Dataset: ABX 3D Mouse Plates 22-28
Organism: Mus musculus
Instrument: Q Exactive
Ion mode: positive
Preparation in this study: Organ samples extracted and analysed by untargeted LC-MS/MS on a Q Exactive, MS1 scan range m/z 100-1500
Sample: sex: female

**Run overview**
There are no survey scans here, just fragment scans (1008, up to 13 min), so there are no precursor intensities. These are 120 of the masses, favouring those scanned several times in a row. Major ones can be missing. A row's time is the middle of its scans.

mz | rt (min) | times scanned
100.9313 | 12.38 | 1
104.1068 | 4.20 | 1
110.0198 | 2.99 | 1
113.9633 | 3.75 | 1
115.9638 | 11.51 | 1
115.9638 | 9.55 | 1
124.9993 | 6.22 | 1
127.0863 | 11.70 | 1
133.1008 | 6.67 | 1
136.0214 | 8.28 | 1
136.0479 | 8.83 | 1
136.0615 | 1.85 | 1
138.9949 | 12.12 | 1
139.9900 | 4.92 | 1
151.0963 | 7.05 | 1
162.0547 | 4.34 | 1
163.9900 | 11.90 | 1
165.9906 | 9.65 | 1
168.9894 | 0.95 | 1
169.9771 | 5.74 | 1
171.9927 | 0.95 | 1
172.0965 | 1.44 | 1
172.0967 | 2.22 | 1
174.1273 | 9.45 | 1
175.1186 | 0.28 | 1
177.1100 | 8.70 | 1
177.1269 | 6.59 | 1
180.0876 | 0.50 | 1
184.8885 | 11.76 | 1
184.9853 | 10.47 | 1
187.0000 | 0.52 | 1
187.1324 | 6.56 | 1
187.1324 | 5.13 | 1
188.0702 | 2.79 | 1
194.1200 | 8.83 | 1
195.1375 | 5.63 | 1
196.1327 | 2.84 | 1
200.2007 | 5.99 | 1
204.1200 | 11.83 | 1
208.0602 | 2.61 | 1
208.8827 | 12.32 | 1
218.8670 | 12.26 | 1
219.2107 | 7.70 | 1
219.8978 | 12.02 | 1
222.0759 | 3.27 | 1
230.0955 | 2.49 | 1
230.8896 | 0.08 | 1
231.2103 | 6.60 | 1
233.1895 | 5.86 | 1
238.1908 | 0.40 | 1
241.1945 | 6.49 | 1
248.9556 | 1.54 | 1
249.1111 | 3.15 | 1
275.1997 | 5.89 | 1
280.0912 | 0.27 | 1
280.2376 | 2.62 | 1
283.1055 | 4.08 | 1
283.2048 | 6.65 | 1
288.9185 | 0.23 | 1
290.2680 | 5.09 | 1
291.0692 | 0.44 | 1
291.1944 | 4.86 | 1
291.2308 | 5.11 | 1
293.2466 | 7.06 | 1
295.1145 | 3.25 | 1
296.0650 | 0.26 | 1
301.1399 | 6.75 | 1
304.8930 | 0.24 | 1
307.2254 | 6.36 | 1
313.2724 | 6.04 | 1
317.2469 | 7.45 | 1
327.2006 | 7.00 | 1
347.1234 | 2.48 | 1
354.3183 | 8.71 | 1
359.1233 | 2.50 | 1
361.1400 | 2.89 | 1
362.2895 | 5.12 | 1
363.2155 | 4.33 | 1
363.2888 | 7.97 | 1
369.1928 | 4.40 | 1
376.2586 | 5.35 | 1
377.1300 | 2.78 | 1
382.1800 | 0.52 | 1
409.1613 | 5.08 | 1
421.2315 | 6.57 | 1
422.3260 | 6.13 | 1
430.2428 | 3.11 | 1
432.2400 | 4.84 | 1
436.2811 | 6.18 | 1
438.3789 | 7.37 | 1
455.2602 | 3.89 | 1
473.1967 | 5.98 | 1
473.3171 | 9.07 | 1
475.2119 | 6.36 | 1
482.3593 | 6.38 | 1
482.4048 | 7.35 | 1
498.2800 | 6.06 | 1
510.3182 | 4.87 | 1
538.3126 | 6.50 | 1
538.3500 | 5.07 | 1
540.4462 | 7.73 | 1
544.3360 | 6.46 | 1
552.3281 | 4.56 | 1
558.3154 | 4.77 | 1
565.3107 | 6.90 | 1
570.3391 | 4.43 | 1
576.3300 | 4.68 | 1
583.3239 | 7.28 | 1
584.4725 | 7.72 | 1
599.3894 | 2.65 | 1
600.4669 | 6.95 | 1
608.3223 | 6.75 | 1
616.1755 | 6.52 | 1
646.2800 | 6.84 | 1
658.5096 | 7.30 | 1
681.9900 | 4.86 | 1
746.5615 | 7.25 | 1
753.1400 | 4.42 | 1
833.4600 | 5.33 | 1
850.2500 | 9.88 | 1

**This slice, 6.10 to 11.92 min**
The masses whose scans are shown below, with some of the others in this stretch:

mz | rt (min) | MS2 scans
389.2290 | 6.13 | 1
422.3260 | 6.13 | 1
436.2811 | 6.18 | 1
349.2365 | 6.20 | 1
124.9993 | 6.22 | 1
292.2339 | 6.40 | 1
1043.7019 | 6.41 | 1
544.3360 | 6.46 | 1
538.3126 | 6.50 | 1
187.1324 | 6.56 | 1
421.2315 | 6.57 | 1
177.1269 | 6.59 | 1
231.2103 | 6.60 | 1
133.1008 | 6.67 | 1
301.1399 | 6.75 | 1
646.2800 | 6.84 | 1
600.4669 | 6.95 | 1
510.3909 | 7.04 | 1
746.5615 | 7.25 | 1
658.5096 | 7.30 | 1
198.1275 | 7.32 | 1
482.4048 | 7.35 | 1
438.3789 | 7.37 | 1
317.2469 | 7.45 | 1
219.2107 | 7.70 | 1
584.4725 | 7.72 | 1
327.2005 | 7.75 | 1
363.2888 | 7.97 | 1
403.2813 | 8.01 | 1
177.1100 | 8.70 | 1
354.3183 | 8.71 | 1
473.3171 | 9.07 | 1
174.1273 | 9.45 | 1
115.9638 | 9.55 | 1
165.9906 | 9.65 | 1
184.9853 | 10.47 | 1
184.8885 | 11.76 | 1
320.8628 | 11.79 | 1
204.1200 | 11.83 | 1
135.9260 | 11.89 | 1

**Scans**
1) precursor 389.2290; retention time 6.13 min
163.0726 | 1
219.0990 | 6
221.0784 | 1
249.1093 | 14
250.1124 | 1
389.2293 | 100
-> C21H34NaO5+; most likely C21H34O5 as [M+Na]+. No structure assigned. Confidence 0.92.

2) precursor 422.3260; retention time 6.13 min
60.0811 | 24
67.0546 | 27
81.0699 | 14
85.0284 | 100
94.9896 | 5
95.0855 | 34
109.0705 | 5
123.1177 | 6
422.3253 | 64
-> Ion formula C25H44NO4+; adduct and structure open. Confidence 1.00. Likely class: Fatty Acyls.

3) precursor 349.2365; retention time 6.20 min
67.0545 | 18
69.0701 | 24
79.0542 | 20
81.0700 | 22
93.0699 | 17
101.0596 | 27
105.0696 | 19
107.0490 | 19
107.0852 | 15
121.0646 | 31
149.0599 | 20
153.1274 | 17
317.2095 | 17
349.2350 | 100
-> Ion formula C21H33O4+; adduct and structure open. Confidence 0.99.

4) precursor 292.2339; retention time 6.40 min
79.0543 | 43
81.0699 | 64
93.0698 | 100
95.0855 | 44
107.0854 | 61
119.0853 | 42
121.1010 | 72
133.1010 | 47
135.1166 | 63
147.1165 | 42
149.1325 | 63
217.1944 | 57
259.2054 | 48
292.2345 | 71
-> Ion formula probably C19H31O2+. The selected precursor is its M+1 isotope peak. Confidence 0.76.

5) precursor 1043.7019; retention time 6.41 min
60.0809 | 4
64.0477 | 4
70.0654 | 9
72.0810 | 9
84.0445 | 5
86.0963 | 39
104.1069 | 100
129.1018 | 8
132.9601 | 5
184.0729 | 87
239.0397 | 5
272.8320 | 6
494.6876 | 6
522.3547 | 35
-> Ion formula C52H105N2O14P2+; adduct and structure open. Confidence 0.99.

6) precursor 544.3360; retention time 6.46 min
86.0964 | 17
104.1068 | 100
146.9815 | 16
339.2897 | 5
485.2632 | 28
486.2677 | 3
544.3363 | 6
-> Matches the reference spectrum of LPC 18:1: C26H52NO7P, ion [M+Na]+. (lysophosphatidylcholine)

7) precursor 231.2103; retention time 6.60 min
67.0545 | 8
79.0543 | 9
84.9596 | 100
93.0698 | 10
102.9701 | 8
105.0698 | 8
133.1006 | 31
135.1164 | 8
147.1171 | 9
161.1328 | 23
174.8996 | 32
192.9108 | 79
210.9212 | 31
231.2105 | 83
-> Ion formula C17H27+; adduct and structure open. This scan alone may not settle the call. Some main peaks are unassigned, so the spectrum may be mixed.

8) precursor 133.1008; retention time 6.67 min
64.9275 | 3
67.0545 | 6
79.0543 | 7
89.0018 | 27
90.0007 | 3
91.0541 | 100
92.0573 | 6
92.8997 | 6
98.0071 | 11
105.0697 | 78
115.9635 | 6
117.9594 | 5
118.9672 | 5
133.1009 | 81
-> C10H13+; most likely C10H14O as [M+H-H2O]+. No structure assigned. This scan alone may not settle the call. Confidence 0.89.
Possible structures for C10H14O [M+H-H2O]+ (probability): 4-tert-Butylphenol, CC(C)(C)c1ccc(O)cc1: 12% | p-Cymen-8-ol, Cc1ccc(C(C)(C)O)cc1: 4% | Cuminyl alcohol, CC(C)c1ccc(CO)cc1: 3% | not listed: 81%

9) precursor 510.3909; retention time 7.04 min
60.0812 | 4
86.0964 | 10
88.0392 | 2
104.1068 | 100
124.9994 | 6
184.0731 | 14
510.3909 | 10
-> C26H57NO6P+; most likely C26H56NO6P as [M+H]+. No structure assigned. Confidence 0.90. Likely class: Glycerophospholipids.

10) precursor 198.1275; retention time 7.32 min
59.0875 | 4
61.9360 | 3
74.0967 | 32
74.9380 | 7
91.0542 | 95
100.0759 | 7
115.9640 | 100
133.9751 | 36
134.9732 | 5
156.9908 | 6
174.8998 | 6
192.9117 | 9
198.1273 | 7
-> Ion formula C14H16N+; adduct and structure open. Some main peaks are unassigned, so the spectrum may be mixed.

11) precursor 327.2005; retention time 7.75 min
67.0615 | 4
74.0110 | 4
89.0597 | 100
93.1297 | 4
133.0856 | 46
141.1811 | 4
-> Tentatively heptaethylene glycol, OCCOCCOCCOCCOCCOCCOCCO (C14H30O8, [M+H]+). Confidence 0.62. Likely class: Organooxygen compounds.
Possible structures for C14H30O8 [M+H]+ (probability): heptaethylene glycol, OCCOCCOCCOCCOCCOCCOCCO: 62% | not listed: 38%

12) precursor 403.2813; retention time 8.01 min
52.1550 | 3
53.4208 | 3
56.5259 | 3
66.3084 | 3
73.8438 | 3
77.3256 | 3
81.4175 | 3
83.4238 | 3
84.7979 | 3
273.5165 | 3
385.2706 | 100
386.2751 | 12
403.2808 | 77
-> Ion formula probably C23H40NaO4+. This scan alone may not settle the call. Confidence 0.84.

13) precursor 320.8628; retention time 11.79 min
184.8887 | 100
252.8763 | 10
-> Reads as inorganic or metal-containing ion. Confidence 0.80.

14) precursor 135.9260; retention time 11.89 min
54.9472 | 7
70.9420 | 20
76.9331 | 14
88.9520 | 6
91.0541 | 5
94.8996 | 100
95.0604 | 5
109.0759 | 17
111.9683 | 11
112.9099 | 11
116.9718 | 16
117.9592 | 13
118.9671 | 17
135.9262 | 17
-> Reads as inorganic or metal-containing ion. Confidence 0.80.

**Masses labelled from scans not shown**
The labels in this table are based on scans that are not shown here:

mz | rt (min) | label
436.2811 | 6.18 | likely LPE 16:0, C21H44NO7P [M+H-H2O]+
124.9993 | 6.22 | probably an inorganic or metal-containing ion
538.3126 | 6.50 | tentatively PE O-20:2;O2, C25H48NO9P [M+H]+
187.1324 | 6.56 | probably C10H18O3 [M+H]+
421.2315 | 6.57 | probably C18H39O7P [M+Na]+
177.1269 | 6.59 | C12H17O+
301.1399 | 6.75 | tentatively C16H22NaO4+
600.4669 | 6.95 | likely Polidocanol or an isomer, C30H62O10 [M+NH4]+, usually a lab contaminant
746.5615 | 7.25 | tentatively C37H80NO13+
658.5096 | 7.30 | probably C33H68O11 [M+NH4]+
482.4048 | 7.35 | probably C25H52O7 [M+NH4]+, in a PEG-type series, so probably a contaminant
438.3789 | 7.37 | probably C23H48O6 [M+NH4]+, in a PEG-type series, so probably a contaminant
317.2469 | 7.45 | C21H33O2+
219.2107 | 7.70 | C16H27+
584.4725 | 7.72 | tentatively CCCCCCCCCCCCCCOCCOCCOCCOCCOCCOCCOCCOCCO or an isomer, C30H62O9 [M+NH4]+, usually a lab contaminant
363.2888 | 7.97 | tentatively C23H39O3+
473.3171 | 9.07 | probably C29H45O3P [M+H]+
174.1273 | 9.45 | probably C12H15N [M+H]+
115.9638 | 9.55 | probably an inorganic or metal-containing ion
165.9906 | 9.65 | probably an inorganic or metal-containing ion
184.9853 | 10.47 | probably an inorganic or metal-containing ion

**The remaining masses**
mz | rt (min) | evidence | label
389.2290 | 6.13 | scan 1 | probably C21H34O5 [M+Na]+
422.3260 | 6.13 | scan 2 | C25H44NO4+
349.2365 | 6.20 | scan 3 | C21H33O4+
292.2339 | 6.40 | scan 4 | perhaps an isotope peak of C19H31O2+
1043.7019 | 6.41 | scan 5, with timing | probably [2M+H]+ of the molecule that gives 544.3360 (putatively LPC 18:1)
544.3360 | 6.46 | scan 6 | putatively LPC 18:1, C26H52NO7P [M+Na]+
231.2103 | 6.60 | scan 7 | probably C17H27+ (the spectrum may be mixed)
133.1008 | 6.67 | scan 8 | probably C10H14O [M+H-H2O]+
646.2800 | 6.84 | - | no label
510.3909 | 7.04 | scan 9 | probably C26H56NO6P [M+H]+
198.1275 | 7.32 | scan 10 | probably C14H16N+ (the spectrum may be mixed)
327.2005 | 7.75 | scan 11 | tentatively heptaethylene glycol, C14H30O8 [M+H]+, usually a lab contaminant
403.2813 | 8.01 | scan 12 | tentatively C23H40NaO4+
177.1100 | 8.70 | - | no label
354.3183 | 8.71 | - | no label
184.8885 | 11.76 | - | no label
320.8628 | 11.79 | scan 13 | probably an inorganic or metal-containing ion
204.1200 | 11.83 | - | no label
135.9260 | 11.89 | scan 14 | probably an inorganic or metal-containing ion

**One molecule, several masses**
- At 6.46 min, 2 masses probably come from one molecule, putatively LPC 18:1 (C26H52NO7P): 544.3360 [M+Na]+ and 1043.7019 [2M+H]+.